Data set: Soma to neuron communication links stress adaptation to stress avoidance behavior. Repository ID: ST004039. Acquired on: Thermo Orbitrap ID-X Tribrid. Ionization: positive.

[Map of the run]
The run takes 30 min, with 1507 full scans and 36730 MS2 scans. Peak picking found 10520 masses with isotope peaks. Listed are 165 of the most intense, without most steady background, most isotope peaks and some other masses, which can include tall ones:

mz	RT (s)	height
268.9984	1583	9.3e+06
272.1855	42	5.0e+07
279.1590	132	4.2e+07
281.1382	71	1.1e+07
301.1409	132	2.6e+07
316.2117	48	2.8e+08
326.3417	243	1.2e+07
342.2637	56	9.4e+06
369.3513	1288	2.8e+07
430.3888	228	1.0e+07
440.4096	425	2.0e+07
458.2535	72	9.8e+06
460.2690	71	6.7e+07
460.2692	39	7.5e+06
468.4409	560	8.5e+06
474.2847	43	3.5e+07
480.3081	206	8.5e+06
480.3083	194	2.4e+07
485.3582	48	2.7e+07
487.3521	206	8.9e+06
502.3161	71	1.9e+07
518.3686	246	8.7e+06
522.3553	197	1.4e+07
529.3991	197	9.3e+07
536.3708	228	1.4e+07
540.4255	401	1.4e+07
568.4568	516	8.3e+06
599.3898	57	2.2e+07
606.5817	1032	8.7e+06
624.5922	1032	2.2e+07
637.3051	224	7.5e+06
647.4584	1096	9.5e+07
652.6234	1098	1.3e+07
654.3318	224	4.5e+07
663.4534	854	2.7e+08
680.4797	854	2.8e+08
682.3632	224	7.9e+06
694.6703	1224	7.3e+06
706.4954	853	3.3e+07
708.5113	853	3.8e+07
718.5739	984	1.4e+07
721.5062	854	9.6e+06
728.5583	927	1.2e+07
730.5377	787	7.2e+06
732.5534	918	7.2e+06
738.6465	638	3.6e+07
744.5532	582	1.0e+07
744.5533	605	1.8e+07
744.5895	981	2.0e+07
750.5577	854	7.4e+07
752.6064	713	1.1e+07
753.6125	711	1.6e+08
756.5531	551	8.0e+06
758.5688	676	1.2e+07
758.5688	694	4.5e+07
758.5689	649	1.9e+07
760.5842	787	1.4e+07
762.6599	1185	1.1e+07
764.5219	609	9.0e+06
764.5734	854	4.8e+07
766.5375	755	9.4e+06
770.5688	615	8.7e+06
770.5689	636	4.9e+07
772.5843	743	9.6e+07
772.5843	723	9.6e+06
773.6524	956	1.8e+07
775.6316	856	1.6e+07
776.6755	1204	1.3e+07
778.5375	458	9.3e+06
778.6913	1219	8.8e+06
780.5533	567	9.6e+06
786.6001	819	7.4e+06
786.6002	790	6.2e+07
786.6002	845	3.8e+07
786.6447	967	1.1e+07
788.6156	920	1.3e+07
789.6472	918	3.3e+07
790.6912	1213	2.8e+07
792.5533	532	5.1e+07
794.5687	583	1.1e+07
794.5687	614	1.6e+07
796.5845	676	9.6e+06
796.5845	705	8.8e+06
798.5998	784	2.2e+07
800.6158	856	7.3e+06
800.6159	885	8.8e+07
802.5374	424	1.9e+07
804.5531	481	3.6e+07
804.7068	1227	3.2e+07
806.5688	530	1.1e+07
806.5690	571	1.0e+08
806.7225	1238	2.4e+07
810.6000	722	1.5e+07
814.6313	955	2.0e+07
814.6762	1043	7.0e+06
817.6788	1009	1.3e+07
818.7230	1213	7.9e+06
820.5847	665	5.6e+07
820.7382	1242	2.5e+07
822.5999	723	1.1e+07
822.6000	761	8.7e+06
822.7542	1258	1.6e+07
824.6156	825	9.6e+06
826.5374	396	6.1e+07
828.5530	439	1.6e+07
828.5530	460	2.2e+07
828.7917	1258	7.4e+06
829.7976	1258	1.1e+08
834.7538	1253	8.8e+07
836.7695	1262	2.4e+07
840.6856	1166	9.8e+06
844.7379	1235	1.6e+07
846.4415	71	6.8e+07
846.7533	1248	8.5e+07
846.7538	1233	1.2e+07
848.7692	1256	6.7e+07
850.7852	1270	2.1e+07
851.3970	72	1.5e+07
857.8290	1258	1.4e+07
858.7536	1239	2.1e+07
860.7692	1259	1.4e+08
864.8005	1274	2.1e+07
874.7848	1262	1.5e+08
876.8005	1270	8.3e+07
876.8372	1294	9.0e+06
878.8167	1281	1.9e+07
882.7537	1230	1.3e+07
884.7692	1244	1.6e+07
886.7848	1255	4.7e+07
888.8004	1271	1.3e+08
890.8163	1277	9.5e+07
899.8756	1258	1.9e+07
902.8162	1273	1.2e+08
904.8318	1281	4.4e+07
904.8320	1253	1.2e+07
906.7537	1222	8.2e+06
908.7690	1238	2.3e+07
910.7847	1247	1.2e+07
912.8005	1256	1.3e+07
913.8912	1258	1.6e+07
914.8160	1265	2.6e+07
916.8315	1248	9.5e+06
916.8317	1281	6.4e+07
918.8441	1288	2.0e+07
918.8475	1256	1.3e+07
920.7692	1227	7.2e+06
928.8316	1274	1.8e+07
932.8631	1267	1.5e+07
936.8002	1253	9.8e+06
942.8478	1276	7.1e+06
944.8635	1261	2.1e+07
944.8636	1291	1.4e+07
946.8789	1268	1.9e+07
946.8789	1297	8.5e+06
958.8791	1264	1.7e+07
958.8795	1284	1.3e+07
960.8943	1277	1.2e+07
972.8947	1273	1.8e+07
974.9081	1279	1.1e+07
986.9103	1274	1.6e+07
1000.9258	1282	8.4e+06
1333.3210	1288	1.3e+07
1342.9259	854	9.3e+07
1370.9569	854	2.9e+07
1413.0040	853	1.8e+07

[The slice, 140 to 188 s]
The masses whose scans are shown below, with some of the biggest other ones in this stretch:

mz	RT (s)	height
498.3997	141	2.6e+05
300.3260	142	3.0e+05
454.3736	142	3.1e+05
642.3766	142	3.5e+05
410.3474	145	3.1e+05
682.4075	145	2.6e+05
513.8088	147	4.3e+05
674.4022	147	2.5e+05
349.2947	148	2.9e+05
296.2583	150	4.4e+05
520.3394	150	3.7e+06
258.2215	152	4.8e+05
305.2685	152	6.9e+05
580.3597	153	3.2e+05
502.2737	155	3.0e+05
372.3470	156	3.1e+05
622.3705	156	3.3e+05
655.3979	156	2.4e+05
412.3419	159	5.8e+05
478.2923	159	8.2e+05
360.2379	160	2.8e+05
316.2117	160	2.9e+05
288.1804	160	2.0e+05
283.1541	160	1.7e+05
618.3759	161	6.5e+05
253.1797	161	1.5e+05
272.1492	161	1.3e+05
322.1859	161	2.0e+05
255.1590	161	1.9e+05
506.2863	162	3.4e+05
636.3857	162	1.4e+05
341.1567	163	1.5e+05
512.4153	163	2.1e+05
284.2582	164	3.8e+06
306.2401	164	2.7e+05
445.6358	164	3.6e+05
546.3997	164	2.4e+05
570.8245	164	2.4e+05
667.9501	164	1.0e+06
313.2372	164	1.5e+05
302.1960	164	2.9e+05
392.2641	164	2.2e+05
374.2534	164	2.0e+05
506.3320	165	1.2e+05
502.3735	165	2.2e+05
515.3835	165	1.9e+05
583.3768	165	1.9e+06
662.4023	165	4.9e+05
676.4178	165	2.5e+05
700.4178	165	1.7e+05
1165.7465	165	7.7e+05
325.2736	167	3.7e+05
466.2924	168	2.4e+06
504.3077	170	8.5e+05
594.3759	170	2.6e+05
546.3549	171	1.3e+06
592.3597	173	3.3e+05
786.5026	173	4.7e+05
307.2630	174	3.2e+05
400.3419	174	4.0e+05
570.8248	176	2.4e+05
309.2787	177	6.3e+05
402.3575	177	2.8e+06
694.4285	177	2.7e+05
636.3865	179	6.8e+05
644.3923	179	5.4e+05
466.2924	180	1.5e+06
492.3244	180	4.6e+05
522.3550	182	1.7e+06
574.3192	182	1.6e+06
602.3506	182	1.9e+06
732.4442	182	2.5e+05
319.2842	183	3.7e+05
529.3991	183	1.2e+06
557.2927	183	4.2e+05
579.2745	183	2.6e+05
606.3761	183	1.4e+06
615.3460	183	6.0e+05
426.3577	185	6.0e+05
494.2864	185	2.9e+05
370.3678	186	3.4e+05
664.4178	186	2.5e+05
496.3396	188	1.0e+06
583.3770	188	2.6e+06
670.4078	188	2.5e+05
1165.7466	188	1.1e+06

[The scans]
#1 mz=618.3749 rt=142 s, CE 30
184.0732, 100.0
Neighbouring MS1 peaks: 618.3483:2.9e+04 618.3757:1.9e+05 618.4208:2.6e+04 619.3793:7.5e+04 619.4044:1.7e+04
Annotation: Best ion formula, uncertain: C31H57NO9P+. Confidence 0.63. Class: Glycerophospholipids.

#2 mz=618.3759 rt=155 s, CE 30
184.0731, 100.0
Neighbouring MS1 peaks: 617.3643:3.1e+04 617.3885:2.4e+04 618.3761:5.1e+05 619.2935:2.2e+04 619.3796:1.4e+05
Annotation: Best ion formula, uncertain: C31H57NO9P+. Confidence 0.63.

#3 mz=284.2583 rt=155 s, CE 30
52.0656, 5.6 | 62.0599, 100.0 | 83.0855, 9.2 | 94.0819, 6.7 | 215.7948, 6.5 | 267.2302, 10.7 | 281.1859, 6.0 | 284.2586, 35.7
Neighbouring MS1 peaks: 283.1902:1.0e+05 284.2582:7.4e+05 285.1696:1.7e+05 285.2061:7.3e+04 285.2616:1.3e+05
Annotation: Peaks explained: 83.0855 C6H11+, 62.0599 C2H8NO+. [M+H]+ of NAE 15:1, C17H33NO2 (rule-based lipid annotation).

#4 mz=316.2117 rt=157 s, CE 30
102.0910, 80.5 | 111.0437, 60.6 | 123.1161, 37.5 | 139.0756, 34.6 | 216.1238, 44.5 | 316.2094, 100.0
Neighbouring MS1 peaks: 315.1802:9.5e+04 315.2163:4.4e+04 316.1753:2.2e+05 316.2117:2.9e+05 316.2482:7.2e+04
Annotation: Fragments: 139.0756 C8H11O2+, 123.1161 C9H15+, 111.0437 C6H7O2+, 102.0910 C5H12NO+. Composition C16H30NO5+; not identified further. Confidence 0.97.
Structure candidates for C16H29NO5 [M+H]+, most likely first:
COC(=O)CCC(=O)OCCN1C(C)(C)CC(O)CC1(C)C: 0.34
something else: 0.66

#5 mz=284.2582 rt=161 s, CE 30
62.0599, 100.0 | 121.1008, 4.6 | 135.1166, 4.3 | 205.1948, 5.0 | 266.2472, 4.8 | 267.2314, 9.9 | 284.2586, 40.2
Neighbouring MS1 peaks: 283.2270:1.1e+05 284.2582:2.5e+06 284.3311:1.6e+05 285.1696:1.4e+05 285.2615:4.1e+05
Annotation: Fragment formulas: 267.2314 C17H31O2+, 266.2472 C17H32NO+, 205.1948 C15H25+, 62.0599 C2H8NO+. Level 3: NAE 15:1 | C17H33NO2 | [M+H]+. Double-bond position and branching are not determined.

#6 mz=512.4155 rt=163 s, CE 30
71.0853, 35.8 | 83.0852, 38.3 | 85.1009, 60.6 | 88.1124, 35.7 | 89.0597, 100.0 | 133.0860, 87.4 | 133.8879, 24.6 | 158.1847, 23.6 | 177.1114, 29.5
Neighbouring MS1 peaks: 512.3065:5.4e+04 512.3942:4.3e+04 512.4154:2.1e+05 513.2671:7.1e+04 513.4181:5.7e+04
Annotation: Composition C26H58NO8+; not identified further. Confidence 0.99. Class: Organooxygen compounds.

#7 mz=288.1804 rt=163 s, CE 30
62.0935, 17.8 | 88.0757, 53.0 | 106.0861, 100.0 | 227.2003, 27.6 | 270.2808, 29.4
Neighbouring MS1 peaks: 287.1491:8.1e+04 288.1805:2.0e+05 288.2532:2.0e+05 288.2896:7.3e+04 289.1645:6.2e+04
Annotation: Composition C14H26NO5+; not identified further. Confidence 0.90.

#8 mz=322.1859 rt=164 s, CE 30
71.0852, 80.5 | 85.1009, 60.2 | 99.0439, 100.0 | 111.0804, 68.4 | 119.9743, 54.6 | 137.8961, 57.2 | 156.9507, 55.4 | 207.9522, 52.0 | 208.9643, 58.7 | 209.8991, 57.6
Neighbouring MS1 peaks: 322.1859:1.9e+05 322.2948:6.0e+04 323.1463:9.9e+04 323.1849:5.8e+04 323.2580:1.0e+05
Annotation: Best ion formula, uncertain: C14H28NO7+. This ion alone may not settle the call.

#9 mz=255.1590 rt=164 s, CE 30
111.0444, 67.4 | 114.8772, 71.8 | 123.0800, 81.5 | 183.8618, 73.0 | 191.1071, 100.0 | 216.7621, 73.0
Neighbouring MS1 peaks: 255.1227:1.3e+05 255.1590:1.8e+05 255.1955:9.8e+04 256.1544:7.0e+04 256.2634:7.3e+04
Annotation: Assigned ions: 191.1071 C12H15O2+, 123.0800 C8H11O+, 111.0444 C6H7O2+. Best ion formula, uncertain: C14H23O4+. Confidence 0.59. The spectrum may be mixed.

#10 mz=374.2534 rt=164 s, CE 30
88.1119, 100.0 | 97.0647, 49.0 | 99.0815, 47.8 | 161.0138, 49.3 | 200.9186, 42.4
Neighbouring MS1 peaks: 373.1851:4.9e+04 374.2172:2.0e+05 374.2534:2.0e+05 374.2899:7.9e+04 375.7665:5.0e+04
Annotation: Best ion formula, uncertain: C19H36NO6+. A better scan would help confirm this. Confidence 0.87. The spectrum may be mixed.

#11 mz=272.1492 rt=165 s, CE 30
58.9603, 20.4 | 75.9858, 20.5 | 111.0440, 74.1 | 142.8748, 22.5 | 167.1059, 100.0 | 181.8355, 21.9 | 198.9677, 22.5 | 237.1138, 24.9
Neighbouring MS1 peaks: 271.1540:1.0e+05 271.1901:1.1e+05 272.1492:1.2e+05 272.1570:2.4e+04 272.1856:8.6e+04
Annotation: Ion C13H22NO5+, likely [M+NH4]+ of C13H18O5; structure open. A better scan would help confirm this. Confidence 0.86. The spectrum may be mixed.

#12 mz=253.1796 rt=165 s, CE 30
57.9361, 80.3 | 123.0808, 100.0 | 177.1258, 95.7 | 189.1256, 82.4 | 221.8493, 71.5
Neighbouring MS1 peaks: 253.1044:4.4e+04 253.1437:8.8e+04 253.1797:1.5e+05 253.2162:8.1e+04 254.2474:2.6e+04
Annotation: Composition C15H25O3+; not identified further. The spectrum may be mixed.

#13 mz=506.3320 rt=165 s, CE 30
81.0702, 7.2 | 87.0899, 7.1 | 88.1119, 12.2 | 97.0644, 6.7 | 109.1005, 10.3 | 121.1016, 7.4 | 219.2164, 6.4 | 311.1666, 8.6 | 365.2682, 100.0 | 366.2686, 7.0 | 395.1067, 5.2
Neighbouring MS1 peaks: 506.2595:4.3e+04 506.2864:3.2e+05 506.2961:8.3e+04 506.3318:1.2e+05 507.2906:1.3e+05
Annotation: Low-mass fragments fit 109.1005 C8H13+, 97.0644 C6H9O+, 88.1119 C5H14N+, 81.0702 C6H9+. The spectrum may be mixed.

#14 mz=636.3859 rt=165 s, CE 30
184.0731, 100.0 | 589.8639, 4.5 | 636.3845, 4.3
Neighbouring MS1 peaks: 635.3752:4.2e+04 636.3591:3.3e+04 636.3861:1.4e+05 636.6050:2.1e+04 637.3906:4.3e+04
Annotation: Best ion formula, uncertain: C31H59NO10P+.

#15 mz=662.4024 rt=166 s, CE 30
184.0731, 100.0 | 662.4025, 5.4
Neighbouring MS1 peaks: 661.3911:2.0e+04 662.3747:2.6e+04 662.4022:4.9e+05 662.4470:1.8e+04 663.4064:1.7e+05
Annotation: Ion C33H61NO10P+, likely [M+H]+ of C33H60NO10P; structure open. Confidence 0.83. Class: Glycerophospholipids. A better scan would help confirm this.

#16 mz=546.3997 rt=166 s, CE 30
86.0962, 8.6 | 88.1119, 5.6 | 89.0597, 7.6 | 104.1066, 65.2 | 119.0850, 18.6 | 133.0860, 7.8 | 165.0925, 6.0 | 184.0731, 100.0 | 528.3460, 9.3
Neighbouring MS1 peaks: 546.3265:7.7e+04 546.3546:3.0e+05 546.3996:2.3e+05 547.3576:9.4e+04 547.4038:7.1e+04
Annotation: Low-mass fragments fit 133.0860 C6H13O3+, 119.0850 C9H11+, 104.1066 C5H14NO+, 89.0597 C4H9O2+, 86.0962 C5H12N+. Often a marker: 104.1066 (choline); isomers are possible. The spectrum may be mixed.

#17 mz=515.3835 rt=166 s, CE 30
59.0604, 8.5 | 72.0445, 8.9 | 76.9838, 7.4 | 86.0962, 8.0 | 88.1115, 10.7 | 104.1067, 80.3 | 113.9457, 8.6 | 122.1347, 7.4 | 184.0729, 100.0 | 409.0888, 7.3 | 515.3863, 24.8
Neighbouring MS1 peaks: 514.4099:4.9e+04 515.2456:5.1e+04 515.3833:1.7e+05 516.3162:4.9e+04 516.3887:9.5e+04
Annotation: Low-mass fragments fit 104.1067 C5H14NO+, 88.1115 C5H14N+, 86.0962 C5H12N+, 72.0445 C3H6NO+, 59.0604 C2H7N2+. Often a marker: 104.1067 (choline); isomers are possible. Candidate ion formulas, none certain: C31H51N2O4+, score 0.76.

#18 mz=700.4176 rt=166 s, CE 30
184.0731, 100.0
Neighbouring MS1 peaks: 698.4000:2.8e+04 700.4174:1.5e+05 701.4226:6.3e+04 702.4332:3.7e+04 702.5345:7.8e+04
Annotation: Best ion formula, uncertain: C36H63NO10P+. This ion alone may not settle the call. Confidence 0.68.

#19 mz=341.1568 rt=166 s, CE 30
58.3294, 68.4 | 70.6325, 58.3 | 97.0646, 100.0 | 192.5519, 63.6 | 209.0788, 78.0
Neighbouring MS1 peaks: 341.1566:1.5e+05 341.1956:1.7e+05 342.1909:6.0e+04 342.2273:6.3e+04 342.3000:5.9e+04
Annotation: Best ion formula, uncertain: C15H26NaO7+. This ion alone may not settle the call. The spectrum may be mixed.

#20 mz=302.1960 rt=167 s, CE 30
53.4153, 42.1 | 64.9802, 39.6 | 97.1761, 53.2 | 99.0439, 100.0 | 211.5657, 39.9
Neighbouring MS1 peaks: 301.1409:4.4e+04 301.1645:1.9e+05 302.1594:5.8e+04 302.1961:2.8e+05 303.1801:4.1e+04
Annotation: Best ion formula, uncertain: C15H28NO5+. A better scan would help confirm this. Much of the strong signal is not assigned to this ion.

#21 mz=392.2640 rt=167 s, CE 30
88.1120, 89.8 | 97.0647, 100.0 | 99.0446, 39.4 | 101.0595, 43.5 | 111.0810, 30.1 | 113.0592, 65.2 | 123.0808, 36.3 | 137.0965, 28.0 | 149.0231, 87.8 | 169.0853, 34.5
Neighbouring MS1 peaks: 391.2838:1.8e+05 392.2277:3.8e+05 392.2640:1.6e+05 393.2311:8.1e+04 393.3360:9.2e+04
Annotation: Best ion formula, uncertain: C19H38NO7+. Confidence 0.61. The spectrum may be mixed.

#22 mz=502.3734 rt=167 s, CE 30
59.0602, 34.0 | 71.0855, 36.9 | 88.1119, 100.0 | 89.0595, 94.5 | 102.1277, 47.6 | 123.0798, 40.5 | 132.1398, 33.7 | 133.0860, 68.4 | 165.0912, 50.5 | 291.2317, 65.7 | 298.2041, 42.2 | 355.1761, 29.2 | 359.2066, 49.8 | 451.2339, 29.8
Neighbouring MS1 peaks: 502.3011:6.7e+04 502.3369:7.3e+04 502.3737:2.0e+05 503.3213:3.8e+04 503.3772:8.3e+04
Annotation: Composition C27H52NO7+; not identified further. A better scan would help confirm this. Confidence 0.97.

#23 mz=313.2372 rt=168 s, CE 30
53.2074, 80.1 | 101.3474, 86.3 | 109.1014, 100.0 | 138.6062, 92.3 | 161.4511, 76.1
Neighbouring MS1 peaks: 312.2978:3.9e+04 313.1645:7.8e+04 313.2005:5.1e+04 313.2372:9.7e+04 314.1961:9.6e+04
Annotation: Best ion formula, uncertain: C18H33O4+. This ion alone may not settle the call. Much of the strong signal is not assigned to this ion. The spectrum may be mixed.

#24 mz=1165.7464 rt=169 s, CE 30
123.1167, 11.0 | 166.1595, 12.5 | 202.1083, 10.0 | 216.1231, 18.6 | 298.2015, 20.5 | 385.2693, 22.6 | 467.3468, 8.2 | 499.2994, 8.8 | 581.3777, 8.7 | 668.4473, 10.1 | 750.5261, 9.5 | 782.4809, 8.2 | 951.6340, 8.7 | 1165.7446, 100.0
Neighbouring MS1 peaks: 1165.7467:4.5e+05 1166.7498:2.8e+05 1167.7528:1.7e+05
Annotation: Low-mass fragments fit 123.1167 C9H15+.

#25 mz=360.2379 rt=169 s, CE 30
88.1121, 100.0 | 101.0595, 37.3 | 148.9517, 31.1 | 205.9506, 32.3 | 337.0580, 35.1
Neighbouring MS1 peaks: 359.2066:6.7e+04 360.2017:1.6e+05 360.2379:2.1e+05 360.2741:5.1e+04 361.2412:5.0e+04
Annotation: Best ion formula, uncertain: C18H34NO6+. A better scan would help confirm this. Confidence 0.88. The spectrum may be mixed.

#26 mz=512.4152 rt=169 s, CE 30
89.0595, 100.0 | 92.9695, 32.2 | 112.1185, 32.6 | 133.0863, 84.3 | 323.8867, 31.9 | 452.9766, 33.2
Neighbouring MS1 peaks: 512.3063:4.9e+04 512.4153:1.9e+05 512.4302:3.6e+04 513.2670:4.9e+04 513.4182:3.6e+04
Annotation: Assigned ions: 133.0863 C6H13O3+, 89.0595 C4H9O2+. Best ion formula, uncertain: C26H58NO8+. Confidence 0.70.
Structure candidates for C26H54O8 [M+NH4]+, most likely first:
Dodecylheptaglycol, CCCCCCCCCCCCOCCOCCOCCOCCOCCOCCOCCO: 0.30
CCCCCCOCCOCCOCCOCCOCCOCCOCCOCCCCCC: 0.07
CCCCCCCOCCOCCOCCOCCOCCOCCOCCOCCCCC: 0.05
something else: 0.58

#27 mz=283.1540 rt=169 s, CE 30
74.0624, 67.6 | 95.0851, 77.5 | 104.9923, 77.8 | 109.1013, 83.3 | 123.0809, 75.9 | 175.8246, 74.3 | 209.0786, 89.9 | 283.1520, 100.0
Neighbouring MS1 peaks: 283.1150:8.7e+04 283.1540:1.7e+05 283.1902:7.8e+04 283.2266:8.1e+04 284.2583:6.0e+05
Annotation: Best ion formula, uncertain: C15H23O5+. A better scan would help confirm this. The spectrum may be mixed.

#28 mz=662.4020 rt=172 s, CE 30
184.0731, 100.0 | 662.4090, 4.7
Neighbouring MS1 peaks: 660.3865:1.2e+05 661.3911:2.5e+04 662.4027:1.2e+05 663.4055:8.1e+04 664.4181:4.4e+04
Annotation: Ion C33H61NO10P+, likely [M+H]+ of C33H60NO10P; structure open. Confidence 0.90.

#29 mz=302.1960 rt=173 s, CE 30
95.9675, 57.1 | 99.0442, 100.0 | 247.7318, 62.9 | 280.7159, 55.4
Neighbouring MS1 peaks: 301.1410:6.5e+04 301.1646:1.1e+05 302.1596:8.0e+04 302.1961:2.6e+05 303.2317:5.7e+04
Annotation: Best ion formula, uncertain: C15H28NO5+. Much of the strong signal is not assigned to this ion.

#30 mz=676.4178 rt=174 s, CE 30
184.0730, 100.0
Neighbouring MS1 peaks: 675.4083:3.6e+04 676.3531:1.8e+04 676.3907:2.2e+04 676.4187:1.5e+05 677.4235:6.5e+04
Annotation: Tentatively the lipid PC 26:3;O2 (C34H62NO10P, [M+H]+). Confidence 0.64.

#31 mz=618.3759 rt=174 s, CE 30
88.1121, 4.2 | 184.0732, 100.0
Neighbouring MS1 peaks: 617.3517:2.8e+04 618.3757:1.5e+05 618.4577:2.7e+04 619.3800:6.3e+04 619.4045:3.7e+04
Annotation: Best ion formula, uncertain: C31H57NO9P+. This ion alone may not settle the call. Confidence 0.79.

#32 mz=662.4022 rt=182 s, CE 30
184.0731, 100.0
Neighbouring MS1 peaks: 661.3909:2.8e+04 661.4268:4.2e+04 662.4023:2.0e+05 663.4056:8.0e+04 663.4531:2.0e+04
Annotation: Ion C33H61NO10P+, likely [M+H]+ of C33H60NO10P; structure open. Confidence 0.90. Class: Glycerophospholipids.

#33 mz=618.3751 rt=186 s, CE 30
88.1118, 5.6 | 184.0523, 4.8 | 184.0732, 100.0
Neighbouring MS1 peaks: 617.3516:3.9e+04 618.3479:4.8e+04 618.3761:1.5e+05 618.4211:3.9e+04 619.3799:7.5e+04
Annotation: Best ion formula, uncertain: C31H57NO9P+. Confidence 0.63. Class: Glycerophospholipids.

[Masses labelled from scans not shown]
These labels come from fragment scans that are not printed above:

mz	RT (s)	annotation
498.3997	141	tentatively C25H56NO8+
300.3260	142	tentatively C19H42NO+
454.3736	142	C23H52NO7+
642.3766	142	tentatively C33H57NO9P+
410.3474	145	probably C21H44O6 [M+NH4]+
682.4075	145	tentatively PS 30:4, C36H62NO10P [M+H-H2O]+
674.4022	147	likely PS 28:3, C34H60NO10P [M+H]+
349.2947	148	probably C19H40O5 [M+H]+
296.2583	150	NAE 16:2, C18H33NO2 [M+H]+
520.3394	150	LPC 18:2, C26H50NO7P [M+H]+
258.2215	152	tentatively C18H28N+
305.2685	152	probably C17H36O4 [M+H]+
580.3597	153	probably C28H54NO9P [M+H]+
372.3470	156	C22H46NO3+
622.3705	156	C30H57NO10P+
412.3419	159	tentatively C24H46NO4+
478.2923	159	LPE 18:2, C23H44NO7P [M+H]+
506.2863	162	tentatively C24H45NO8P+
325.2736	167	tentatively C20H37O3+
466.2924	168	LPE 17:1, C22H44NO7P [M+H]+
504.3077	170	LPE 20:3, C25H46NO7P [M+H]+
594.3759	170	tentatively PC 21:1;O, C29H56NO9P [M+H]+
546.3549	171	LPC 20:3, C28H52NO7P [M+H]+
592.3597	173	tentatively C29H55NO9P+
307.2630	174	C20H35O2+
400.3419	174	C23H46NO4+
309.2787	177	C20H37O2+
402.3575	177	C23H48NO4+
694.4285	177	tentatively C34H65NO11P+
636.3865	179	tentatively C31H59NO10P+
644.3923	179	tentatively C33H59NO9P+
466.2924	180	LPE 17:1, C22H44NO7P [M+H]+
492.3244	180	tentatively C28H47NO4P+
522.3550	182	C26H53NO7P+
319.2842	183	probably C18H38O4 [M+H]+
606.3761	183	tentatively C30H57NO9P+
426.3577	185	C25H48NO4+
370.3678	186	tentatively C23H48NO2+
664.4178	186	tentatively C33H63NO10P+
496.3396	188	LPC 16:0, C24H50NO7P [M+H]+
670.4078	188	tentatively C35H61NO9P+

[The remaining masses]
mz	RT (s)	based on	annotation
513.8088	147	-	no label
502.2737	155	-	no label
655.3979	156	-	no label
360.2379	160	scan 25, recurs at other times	tentatively C18H34NO6+ (the spectrum may be mixed) (perhaps background, or a peak's tail)
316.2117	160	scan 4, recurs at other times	C16H30NO5+ (perhaps background, or a peak's tail)
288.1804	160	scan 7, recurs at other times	C14H26NO5+ (perhaps background, or a peak's tail)
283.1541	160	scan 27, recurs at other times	tentatively C15H23O5+ (the spectrum may be mixed) (perhaps background, or a peak's tail)
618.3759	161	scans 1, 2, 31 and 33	tentatively C31H57NO9P+
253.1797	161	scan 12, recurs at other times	probably C15H25O3+ (the spectrum may be mixed) (perhaps background, or a peak's tail)
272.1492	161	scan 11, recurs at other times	probably C13H18O5 [M+NH4]+ (the spectrum may be mixed) (perhaps background, or a peak's tail)
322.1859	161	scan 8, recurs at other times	tentatively C14H28NO7+ (perhaps background, or a peak's tail)
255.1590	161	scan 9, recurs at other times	tentatively C14H23O4+ (the spectrum may be mixed) (perhaps background, or a peak's tail)
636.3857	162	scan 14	tentatively C31H59NO10P+
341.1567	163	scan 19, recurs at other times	tentatively C15H26NaO7+ (the spectrum may be mixed) (perhaps background, or a peak's tail)
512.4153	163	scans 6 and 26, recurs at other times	C26H58NO8+ (perhaps background, or a peak's tail)
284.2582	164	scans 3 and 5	NAE 15:1, C17H33NO2 [M+H]+
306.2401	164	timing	probably [M+Na]+ of the molecule that gives 284.2582 (NAE 15:1)
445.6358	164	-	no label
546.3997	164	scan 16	no label
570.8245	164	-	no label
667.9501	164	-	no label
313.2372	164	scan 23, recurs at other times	tentatively C18H33O4+ (the spectrum may be mixed) (perhaps background, or a peak's tail)
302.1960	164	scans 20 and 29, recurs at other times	tentatively C15H28NO5+ (the spectrum may be mixed) (perhaps background, or a peak's tail)
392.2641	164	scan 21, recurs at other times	tentatively C19H38NO7+ (the spectrum may be mixed) (perhaps background, or a peak's tail)
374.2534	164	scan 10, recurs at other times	tentatively C19H36NO6+ (the spectrum may be mixed) (perhaps background, or a peak's tail)
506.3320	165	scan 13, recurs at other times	no label (perhaps background, or a peak's tail)
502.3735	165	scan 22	probably C27H52NO7+
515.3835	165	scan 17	no label
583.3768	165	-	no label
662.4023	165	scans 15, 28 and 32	probably C33H60NO10P [M+H]+
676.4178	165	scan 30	tentatively PC 26:3;O2, C34H62NO10P [M+H]+
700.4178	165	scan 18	tentatively C36H63NO10P+
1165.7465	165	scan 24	no label
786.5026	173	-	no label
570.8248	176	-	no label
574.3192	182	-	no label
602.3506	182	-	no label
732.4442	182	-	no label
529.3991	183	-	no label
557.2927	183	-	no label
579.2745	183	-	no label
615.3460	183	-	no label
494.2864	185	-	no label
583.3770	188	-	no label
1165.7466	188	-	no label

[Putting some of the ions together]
- At 164 s, 2 masses probably come from one molecule, NAE 15:1 (C17H33NO2): 284.2582 [M+H]+ and 306.2401 [M+Na]+.